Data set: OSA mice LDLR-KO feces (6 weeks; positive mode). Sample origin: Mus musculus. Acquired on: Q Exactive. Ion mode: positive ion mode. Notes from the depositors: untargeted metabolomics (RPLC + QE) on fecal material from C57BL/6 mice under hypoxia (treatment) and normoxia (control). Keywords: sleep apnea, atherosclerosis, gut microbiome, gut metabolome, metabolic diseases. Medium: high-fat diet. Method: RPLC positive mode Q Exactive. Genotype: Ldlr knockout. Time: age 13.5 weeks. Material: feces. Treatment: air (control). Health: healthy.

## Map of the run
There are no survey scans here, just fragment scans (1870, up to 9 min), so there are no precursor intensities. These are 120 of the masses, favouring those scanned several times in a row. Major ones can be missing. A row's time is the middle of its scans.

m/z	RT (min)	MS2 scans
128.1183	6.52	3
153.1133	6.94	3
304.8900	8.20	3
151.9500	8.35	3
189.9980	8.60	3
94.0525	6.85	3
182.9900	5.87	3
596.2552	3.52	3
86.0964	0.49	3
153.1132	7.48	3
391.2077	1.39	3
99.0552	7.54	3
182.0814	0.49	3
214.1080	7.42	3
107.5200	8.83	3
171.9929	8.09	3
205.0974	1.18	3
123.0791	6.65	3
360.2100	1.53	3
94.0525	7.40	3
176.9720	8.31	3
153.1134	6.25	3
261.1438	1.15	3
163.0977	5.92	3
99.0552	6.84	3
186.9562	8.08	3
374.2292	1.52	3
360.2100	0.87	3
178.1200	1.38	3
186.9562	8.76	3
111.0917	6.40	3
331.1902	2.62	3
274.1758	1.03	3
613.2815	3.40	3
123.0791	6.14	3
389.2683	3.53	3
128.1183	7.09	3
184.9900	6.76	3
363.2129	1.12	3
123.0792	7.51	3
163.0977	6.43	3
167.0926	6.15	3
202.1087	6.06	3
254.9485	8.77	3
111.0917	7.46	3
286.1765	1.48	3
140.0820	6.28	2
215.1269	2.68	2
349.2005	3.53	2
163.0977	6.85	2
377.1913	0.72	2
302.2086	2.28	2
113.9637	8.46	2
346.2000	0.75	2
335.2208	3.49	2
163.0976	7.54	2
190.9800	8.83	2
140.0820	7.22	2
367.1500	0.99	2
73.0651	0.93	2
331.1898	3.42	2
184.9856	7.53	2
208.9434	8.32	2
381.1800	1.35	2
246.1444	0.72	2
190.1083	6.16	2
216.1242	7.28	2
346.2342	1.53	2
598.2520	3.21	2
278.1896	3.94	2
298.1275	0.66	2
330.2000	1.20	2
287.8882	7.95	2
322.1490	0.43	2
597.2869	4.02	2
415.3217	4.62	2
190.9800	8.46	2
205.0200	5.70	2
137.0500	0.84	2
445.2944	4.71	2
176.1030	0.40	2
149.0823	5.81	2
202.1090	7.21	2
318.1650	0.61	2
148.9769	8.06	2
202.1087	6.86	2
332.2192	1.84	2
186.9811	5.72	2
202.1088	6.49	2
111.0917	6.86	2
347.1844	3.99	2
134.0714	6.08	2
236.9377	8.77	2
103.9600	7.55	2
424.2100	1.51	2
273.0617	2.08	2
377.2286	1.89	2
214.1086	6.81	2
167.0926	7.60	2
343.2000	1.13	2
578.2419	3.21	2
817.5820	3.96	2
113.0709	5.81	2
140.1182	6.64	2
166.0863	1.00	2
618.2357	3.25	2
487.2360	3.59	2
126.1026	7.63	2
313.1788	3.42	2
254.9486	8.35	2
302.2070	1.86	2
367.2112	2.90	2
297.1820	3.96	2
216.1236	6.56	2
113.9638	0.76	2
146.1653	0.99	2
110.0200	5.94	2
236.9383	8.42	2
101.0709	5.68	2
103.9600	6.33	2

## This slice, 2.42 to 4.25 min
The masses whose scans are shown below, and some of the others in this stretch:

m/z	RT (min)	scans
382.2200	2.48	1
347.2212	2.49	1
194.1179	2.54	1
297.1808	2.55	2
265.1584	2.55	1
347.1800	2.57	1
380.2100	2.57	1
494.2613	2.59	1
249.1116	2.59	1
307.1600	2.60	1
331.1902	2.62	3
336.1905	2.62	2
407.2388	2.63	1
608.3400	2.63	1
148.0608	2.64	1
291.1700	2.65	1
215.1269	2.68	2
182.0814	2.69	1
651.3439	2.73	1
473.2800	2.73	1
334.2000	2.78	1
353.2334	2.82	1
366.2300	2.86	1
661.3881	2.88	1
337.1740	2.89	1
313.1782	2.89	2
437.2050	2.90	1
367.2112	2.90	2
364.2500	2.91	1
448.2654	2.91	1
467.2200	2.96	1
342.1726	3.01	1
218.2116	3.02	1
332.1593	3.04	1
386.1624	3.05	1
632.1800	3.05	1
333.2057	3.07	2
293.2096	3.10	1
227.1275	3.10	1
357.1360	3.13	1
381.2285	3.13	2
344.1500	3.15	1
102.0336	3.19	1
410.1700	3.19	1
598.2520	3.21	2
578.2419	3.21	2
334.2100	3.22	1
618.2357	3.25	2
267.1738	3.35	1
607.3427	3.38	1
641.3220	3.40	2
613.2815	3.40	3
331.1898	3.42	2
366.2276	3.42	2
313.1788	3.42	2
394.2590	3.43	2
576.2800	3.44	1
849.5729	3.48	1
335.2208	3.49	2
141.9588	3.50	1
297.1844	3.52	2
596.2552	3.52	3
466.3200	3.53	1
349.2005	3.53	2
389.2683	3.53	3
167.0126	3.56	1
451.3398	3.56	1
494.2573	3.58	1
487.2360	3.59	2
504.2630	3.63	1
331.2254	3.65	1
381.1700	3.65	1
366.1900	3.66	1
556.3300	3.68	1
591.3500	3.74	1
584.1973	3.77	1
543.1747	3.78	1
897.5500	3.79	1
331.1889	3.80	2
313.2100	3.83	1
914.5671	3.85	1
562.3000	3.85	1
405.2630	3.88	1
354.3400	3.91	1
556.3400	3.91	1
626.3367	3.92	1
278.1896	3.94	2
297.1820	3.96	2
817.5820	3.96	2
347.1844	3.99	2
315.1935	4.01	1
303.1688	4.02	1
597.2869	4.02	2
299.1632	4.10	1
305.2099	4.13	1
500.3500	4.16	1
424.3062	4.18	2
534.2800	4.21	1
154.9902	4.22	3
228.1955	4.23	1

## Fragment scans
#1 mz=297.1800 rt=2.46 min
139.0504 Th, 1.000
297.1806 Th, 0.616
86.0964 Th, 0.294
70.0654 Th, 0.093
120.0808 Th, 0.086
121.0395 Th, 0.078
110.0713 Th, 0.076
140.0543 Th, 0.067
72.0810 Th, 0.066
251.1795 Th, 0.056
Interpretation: Ion formula probably C15H25N2O4+. This scan alone may not settle the call.
Peak formulas, by exact mass: m/z 70.0654 C4H8N+; m/z 72.0810 C4H10N+; m/z 86.0964 C5H12N+; m/z 120.0808 C8H10N+ loss of C7H15NO4; m/z 121.0395 C6H5N2O+ loss of C9H20O3; m/z 139.0504 C6H7N2O2+ loss of C9H18O2; m/z 297.1806 precursor

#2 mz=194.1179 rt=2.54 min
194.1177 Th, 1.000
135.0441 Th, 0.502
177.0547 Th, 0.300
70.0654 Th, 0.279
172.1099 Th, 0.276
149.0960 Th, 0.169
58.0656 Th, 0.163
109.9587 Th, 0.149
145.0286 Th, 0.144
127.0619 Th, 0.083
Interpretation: Likely formula C11H15NO2 ([M+H]+, ion C11H16NO2+).
Peak formulas, by exact mass: m/z 58.0656 C3H8N+ loss of C8H8O2; m/z 70.0654 C4H8N+ loss of C7H8O2; m/z 135.0441 C8H7O2+ loss of C3H9N; m/z 149.0960 C10H13O+ loss of CH3NO; m/z 194.1177 precursor

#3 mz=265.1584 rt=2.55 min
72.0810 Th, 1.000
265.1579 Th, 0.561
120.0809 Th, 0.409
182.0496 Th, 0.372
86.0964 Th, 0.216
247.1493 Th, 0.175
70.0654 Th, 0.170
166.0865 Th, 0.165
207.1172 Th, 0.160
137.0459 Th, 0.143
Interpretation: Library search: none. No confident formula. Mass differences fit H2O to 247.1493. Small ions: 86.0964 C5H12N+, 72.0810 C4H10N+, 70.0654 C4H8N+. Possible markers: 86.0964 (leucine or isoleucine immonium), 70.0654 (proline immonium).

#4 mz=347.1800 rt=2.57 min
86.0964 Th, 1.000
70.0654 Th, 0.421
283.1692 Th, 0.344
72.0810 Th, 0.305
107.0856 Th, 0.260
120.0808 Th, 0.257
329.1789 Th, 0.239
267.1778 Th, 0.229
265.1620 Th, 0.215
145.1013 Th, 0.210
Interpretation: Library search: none. No confident formula. Small ions: 145.1013 C11H13+, 120.0808 C8H10N+, 107.0856 C8H11+, 86.0964 C5H12N+, 72.0810 C4H10N+, 70.0654 C4H8N+. Possible markers: 120.0808 (phenylalanine immonium), 86.0964 (leucine or isoleucine immonium), 70.0654 (proline immonium).

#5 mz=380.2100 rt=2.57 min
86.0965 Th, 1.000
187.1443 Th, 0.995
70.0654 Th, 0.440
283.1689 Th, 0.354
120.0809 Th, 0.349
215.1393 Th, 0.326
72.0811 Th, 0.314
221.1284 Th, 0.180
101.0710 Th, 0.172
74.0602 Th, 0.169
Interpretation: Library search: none. No confident formula. Small ions: 120.0809 C8H10N+, 101.0710 C4H9N2O+, 86.0965 C5H12N+, 74.0602 C3H8NO+, 72.0811 C4H10N+, 70.0654 C4H8N+. Possible markers: 120.0809 (phenylalanine immonium), 86.0965 (leucine or isoleucine immonium), 70.0654 (proline immonium).

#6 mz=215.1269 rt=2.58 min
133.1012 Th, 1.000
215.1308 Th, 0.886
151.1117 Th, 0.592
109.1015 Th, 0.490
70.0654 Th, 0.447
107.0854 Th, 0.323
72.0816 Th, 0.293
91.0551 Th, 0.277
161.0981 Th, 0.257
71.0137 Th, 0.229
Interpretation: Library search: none. No confident formula. Mass differences fit CH2O2 + H2O to 151.1117. Small ions: 109.1015 C8H13+, 107.0854 C8H11+, 72.0816 C4H10N+, 71.0137 C3H3O2+, 70.0654 C4H8N+. Possible markers: 70.0654 (proline immonium).

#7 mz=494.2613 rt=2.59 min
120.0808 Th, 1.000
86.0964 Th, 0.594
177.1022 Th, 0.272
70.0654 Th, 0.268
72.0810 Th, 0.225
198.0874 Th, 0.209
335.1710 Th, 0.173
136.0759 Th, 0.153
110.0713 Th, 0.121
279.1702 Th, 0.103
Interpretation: Ion formula probably C23H36N5O7+.
Peak formulas, by exact mass: m/z 70.0654 C4H8N+; m/z 72.0810 C4H10N+; m/z 86.0964 C5H12N+; m/z 110.0713 C5H8N3+; m/z 120.0808 C8H10N+; m/z 136.0759 C8H10NO+; m/z 177.1022 C10H13N2O+; m/z 198.0874 C8H12N3O3+; m/z 279.1702 C15H23N2O3+; m/z 335.1710 C16H23N4O4+ loss of C7H13NO3

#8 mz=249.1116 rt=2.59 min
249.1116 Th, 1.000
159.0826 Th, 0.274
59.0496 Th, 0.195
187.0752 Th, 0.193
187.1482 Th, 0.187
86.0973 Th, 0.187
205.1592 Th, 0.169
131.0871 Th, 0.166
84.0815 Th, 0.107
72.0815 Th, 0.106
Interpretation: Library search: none. No confident formula. Small ions: 86.0973 C5H12N+, 84.0815 C5H10N+, 72.0815 C4H10N+, 59.0496 C3H7O+. Possible markers: 86.0973 (leucine or isoleucine immonium), 84.0815 (lysine or pipecolate immonium).

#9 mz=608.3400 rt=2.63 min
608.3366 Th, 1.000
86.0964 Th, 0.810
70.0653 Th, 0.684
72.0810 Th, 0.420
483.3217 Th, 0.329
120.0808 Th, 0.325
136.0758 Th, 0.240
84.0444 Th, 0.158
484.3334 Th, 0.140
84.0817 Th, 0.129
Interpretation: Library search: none. No confident formula. Small ions: 120.0808 C8H10N+, 86.0964 C5H12N+, 84.0817 C5H10N+, 84.0444 C4H6NO+, 72.0810 C4H10N+, 70.0653 C4H8N+. Possible markers: 120.0808 (phenylalanine immonium), 86.0964 (leucine or isoleucine immonium), 84.0817 (lysine or pipecolate immonium).

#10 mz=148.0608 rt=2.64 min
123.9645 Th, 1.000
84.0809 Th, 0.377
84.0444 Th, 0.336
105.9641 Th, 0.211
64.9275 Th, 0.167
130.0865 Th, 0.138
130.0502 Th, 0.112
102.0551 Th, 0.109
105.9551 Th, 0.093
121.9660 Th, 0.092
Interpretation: Composition C5H10NO4+; not identified further. Much of the strong signal is not assigned to this ion.

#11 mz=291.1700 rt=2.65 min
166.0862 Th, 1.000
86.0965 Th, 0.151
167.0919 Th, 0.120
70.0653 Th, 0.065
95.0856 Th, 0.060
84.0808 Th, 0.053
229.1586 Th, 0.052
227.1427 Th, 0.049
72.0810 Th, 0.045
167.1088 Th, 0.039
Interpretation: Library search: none. Ranked ion formulas (unconfirmed): C16H23N2O3+, score 0.53. The first would be C16H22N2O3 as [M+H]+. Under C16H23N2O3+: peaks explained: 166.0862 C9H12NO2+, 95.0856 C7H11+, 86.0965 C5H12N+, 84.0808 C5H10N+, 72.0810 C4H10N+, 70.0653 C4H8N+.

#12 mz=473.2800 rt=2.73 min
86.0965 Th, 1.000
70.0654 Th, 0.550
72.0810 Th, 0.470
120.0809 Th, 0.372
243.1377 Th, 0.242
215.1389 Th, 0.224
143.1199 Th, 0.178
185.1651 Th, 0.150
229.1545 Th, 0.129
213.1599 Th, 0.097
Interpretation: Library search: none. Ranked ion formulas (unconfirmed): C30H37N2O3+, score 0.15. Small ions: 120.0809 C8H10N+, 86.0965 C5H12N+, 72.0810 C4H10N+, 70.0654 C4H8N+. Possible markers: 120.0809 (phenylalanine immonium), 86.0965 (leucine or isoleucine immonium), 70.0654 (proline immonium).

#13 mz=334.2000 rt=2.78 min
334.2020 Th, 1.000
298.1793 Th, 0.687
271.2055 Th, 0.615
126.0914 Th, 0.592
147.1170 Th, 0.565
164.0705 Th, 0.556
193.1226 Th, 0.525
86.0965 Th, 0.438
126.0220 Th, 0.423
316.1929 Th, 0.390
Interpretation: Ion formula probably C19H28NO4+.
Peak formulas, by exact mass: m/z 86.0965 C5H12N+; m/z 126.0914 C7H12NO+; m/z 147.1170 C11H15+ loss of C8H13NO4; m/z 164.0705 C9H10NO2+ loss of C10H18O2; m/z 193.1226 C12H17O2+ loss of C7H11NO2; m/z 298.1793 C19H24NO2+ loss of 2 H2O; m/z 316.1929 C19H26NO3+ loss of H2O; m/z 334.2020 precursor

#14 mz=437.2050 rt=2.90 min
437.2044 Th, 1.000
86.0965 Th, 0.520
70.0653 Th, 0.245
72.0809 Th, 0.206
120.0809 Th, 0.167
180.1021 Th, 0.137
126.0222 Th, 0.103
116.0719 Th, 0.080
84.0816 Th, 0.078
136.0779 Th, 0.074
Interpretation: Likely formula C23H30N2O5 ([M+Na]+, ion C23H30N2NaO5+). Another ion of the same compound would help confirm this.
Peak formulas, by exact mass: m/z 70.0653 C4H8N+; m/z 72.0809 C4H10N+; m/z 84.0816 C5H10N+; m/z 86.0965 C5H12N+; m/z 120.0809 C8H10N+; m/z 180.1021 C10H14NO2+; m/z 437.2044 precursor

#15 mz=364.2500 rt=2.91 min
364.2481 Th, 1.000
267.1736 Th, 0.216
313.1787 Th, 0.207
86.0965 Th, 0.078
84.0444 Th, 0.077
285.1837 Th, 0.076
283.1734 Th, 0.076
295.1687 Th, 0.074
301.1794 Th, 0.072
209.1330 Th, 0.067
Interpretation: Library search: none. Ranked ion formulas (unconfirmed): C21H34NO4+, score 0.08. Small ions: 86.0965 C5H12N+, 84.0444 C4H6NO+. Possible markers: 86.0965 (leucine or isoleucine immonium), 84.0444 (glutamate or glutamine fragment).

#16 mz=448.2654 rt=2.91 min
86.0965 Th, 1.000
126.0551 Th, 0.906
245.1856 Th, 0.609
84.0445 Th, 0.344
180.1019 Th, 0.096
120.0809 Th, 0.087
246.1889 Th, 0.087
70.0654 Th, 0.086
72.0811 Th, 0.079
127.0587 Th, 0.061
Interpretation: Ion formula probably C25H38NO6+. This spectrum alone may not be enough to confirm it.
Peak formulas, by exact mass: m/z 70.0654 C4H8N+; m/z 72.0811 C4H10N+; m/z 84.0445 C4H6NO+; m/z 86.0965 C5H12N+; m/z 120.0809 C8H10N+; m/z 126.0551 C6H8NO2+; m/z 180.1019 C10H14NO2+

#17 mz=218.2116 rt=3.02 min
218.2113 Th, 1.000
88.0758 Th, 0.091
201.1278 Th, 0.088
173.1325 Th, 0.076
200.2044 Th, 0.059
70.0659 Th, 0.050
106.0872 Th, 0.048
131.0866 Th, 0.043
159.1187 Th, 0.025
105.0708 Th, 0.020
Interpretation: Composition C12H28NO2+; not identified further.

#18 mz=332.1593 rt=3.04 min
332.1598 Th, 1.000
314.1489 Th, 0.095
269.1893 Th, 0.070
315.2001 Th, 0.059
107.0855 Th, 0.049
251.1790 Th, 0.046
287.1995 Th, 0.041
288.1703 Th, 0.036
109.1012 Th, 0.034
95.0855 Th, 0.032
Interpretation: Likely formula C17H21N3O4 ([M+H]+, ion C17H22N3O4+). This scan alone may not settle the call.
Peak formulas, by exact mass: m/z 95.0855 C7H11+; m/z 107.0855 C8H11+; m/z 109.1012 C8H13+; m/z 288.1703 C16H22N3O2+ loss of CO2; m/z 314.1489 C17H20N3O3+ loss of H2O; m/z 332.1598 precursor
Possible structures for C17H18N2O4 [M+NH4]+ (probability): DMCM, CCc1c(C(=O)OC)ncc2[nH]c3cc(OC)c(OC)cc3c12: 15%; not listed: 85%

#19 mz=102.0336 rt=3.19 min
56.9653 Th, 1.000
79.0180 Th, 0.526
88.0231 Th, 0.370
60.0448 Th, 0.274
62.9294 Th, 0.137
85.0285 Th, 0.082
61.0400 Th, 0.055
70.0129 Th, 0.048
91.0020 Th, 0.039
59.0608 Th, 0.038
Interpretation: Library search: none. No confident formula.

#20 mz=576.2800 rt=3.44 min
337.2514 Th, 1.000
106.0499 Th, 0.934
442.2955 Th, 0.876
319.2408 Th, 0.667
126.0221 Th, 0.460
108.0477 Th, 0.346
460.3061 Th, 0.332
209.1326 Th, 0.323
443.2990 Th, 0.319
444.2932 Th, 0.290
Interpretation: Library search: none. Ranked ion formulas (unconfirmed): C27H46NO10S+, score 0.13. Small ions: 106.0499 C3H8NO3+.

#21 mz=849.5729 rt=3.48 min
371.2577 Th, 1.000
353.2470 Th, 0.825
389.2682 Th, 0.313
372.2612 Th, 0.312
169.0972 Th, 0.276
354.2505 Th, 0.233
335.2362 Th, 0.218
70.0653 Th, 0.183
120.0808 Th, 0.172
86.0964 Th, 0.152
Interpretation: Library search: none. No confident formula. Small ions: 120.0808 C8H10N+, 86.0964 C5H12N+, 70.0653 C4H8N+. Possible markers: 120.0808 (phenylalanine immonium), 86.0964 (leucine or isoleucine immonium), 70.0653 (proline immonium).

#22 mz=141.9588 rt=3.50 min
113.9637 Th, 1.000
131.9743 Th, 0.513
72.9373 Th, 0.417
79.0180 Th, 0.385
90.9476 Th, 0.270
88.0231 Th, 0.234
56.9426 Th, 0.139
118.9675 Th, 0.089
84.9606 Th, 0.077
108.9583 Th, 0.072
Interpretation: Likely inorganic or metal-containing ion.

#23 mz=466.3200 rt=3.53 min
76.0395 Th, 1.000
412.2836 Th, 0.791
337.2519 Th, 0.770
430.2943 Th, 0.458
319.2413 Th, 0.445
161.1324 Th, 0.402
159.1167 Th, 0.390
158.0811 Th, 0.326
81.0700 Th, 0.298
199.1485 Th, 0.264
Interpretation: Tentatively glycohyocholic acid, CC(CCC(=O)NCC(=O)O)C1CCC2C3C(O)C(O)C4CC(O)CCC4(C)C3CCC12C (C26H43NO6, [M+H]+). Likely class: Steroids and steroid derivatives.
Peak formulas, by exact mass: m/z 76.0395 C2H6NO2+; m/z 81.0700 C6H9+; m/z 158.0811 C7H12NO3+; m/z 159.1167 C12H15+; m/z 161.1324 C12H17+; m/z 199.1485 C15H19+; m/z 319.2413 C24H31+; m/z 337.2519 C24H33O+; m/z 412.2836 C26H38NO3+ loss of 3 H2O; m/z 430.2943 C26H40NO4+ loss of 2 H2O
Possible structures for C26H43NO6 [M+H]+ (probability): glycohyocholic acid, CC(CCC(=O)NCC(=O)O)C1CCC2C3C(O)C(O)C4CC(O)CCC4(C)C3CCC12C: 67%; not listed: 33%

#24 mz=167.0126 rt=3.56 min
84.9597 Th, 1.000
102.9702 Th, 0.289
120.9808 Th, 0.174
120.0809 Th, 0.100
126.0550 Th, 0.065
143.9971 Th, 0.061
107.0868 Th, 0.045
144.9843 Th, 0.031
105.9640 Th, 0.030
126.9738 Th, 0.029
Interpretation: Reads as calcium adduct ion (CaC5H7N2O2+). This scan alone may not settle the call.

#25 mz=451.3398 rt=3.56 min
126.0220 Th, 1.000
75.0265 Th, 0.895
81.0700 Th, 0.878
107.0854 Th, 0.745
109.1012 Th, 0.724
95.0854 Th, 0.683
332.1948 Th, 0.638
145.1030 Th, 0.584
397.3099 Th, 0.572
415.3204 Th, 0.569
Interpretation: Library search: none. No confident formula. Mass differences fit 2 H2O to 415.3204, 3 H2O to 397.3099. Small ions: 109.1012 C8H13+, 107.0854 C8H11+, 95.0854 C7H11+, 81.0700 C6H9+.

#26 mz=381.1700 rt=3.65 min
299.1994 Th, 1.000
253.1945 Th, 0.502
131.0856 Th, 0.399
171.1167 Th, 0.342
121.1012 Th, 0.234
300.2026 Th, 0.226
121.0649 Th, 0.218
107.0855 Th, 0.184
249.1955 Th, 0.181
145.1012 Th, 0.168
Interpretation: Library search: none. No confident formula. Small ions: 171.1167 C13H15+, 145.1012 C11H13+, 131.0856 C10H11+, 121.1012 C9H13+, 107.0855 C8H11+.

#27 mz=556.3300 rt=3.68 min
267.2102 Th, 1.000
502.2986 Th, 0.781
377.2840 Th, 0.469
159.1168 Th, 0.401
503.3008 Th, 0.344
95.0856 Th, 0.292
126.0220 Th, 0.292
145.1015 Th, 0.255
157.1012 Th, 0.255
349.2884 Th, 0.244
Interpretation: Likely formula C29H49NO7S ([M+H]+, ion C29H50NO7S+). Likely class: Steroids and steroid derivatives.
Peak formulas, by exact mass: m/z 95.0856 C7H11+; m/z 126.0220 C2H8NO3S+; m/z 145.1015 C11H13+; m/z 157.1012 C12H13+; m/z 159.1168 C12H15+; m/z 267.2102 C20H27+; m/z 349.2884 C26H37+; m/z 377.2840 C27H37O+; m/z 502.2986 C29H44NO4S+ loss of 3 H2O

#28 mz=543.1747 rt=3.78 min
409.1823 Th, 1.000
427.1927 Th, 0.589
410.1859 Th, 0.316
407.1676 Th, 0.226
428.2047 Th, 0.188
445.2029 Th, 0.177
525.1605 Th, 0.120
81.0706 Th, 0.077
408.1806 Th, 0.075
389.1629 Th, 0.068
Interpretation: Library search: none. No confident formula. Small ions: 81.0706 C6H9+.

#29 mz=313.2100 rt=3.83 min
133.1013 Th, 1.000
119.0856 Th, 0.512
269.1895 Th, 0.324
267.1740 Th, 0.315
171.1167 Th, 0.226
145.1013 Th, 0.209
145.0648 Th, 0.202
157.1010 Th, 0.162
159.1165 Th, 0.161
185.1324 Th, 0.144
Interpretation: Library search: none. No confident formula. Small ions: 133.1013 C10H13+, 119.0856 C9H11+.

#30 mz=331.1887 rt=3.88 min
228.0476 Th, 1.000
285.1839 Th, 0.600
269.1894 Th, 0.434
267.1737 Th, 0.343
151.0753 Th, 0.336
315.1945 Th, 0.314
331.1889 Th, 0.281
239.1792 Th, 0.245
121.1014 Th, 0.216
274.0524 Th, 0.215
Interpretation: Composition C20H27O4+; not identified further.
Peak formulas, by exact mass: m/z 121.1014 C9H13+; m/z 151.0753 C9H11O2+ loss of C11H16O2; m/z 239.1792 C18H23+ loss of C2H4O4; m/z 267.1737 C19H23O+ loss of CH2O2 + H2O; m/z 269.1894 C19H25O+ loss of CH2O3; m/z 285.1839 C19H25O2+ loss of CH2O2; m/z 331.1889 precursor

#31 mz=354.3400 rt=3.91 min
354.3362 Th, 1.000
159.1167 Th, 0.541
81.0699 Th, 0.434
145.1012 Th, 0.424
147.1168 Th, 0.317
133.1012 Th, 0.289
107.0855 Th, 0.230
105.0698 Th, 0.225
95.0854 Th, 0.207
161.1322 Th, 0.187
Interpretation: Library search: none. No confident formula. Small ions: 147.1168 C11H15+, 145.1012 C11H13+, 133.1012 C10H13+, 107.0855 C8H11+, 105.0698 C8H9+, 95.0854 C7H11+, 81.0699 C6H9+.

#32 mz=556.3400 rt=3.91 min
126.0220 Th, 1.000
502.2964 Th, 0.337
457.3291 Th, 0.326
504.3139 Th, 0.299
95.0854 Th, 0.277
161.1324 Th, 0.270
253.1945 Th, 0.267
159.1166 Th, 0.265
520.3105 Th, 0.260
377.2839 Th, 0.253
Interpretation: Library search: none. No confident formula. Small ions: 161.1324 C12H17+, 159.1166 C12H15+, 95.0854 C7H11+.

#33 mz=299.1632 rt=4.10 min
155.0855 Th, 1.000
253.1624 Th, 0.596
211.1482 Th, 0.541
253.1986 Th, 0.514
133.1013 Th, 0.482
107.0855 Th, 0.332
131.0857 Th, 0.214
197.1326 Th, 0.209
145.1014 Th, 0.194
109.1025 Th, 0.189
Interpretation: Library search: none. No confident formula. Small ions: 155.0855 C12H11+, 145.1014 C11H13+, 133.1013 C10H13+, 131.0857 C10H11+, 107.0855 C8H11+.

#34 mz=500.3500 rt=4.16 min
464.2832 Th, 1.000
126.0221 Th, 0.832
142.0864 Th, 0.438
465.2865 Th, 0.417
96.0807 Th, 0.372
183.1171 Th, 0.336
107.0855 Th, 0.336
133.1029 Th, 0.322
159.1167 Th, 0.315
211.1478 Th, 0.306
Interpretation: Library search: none. No confident formula. Small ions: 159.1167 C12H15+, 107.0855 C8H11+, 96.0807 C6H10N+.

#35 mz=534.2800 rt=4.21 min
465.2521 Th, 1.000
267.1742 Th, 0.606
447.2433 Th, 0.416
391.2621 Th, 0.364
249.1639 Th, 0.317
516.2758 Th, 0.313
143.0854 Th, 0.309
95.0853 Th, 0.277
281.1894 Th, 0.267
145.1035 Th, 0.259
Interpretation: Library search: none. No confident formula. Small ions: 143.0854 C11H11+, 95.0853 C7H11+.

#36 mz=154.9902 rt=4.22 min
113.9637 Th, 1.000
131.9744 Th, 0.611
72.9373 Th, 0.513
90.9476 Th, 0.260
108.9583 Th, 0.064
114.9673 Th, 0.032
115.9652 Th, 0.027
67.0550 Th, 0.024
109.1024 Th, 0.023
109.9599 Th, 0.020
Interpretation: Likely inorganic or metal-containing ion.

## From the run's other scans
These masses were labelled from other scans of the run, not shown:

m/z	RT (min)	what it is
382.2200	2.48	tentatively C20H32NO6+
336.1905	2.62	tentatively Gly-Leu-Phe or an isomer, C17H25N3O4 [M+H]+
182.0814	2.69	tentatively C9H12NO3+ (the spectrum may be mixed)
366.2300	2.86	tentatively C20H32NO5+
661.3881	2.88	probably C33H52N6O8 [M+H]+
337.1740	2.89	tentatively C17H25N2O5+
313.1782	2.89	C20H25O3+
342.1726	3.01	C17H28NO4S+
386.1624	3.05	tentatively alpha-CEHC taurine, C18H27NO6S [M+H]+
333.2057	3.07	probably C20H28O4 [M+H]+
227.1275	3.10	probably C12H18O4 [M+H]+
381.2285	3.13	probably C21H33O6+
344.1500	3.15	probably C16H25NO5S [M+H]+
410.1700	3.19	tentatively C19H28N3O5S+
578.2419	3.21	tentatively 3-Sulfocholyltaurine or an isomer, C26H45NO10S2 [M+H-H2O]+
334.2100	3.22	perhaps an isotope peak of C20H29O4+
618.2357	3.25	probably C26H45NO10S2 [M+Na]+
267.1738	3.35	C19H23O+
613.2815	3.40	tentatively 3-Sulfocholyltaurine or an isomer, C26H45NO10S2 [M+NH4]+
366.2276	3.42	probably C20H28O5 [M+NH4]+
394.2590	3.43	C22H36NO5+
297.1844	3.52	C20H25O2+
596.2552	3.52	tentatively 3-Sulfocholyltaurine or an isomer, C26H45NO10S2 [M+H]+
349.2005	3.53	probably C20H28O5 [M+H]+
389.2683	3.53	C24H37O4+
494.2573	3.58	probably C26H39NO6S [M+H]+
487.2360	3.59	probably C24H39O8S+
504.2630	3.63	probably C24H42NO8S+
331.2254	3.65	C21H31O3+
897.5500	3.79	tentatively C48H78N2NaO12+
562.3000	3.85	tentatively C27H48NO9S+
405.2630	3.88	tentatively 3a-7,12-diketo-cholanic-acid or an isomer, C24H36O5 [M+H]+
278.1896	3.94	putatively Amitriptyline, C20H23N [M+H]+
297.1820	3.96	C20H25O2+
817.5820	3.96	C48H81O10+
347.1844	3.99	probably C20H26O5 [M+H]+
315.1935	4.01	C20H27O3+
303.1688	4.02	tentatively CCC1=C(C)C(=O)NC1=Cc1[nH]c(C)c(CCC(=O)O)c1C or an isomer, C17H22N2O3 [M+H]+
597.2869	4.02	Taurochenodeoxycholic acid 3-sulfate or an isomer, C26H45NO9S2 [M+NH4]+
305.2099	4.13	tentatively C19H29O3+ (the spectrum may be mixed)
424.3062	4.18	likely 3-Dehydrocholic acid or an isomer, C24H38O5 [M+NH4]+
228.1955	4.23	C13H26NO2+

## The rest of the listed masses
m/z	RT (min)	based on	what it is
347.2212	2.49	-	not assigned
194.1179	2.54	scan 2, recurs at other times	probably C11H15NO2 [M+H]+ (perhaps background, or a peak's tail)
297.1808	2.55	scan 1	tentatively C15H25N2O4+
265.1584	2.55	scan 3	not assigned
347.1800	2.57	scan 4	not assigned
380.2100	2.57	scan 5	not assigned
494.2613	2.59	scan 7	tentatively C23H36N5O7+
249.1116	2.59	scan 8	not assigned
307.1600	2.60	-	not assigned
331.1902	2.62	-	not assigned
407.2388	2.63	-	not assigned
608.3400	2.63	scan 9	not assigned
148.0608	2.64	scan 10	probably C5H10NO4+ (the spectrum may be mixed)
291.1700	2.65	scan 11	not assigned
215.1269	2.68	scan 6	not assigned
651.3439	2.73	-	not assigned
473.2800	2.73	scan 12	not assigned
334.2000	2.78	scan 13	tentatively C19H28NO4+
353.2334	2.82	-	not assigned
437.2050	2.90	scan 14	probably C23H30N2O5 [M+Na]+
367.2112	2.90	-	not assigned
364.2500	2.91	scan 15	not assigned
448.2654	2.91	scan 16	tentatively C25H38NO6+
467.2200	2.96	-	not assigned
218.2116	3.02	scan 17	probably C12H28NO2+
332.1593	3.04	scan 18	probably C17H21N3O4 [M+H]+
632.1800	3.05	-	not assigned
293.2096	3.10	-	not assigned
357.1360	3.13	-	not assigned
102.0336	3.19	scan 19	not assigned
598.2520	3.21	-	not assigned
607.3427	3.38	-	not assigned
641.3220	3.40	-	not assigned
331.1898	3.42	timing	probably [M+H-H2O]+ of the molecule that gives 366.2276 (C20H28O5)
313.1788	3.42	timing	probably [M+H-2H2O]+ of the molecule that gives 366.2276 (C20H28O5)
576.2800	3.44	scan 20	not assigned
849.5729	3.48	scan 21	not assigned
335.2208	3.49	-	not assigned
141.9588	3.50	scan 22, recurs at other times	probably an inorganic or metal-containing ion (perhaps background, or a peak's tail)
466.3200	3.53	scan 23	tentatively glycohyocholic acid, C26H43NO6 [M+H]+
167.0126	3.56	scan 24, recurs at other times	probably a calcium adduct ion (perhaps background, or a peak's tail)
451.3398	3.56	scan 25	not assigned
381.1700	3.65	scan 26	not assigned
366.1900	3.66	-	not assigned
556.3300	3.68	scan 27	probably C29H49NO7S [M+H]+
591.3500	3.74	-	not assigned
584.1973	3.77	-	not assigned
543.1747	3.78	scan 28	not assigned
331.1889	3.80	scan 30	C20H27O4+
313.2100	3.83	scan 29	not assigned
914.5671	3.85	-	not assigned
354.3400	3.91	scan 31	not assigned
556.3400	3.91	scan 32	not assigned
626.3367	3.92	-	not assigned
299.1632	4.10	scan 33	not assigned
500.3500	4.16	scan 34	not assigned
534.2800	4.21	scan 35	not assigned
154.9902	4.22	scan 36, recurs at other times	probably an inorganic or metal-containing ion (perhaps background, or a peak's tail)

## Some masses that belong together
- At 3.42 min, 3 masses probably come from one molecule, C20H28O5: 366.2276 [M+NH4]+, 331.1898 [M+H-H2O]+ and 313.1788 [M+H-2H2O]+.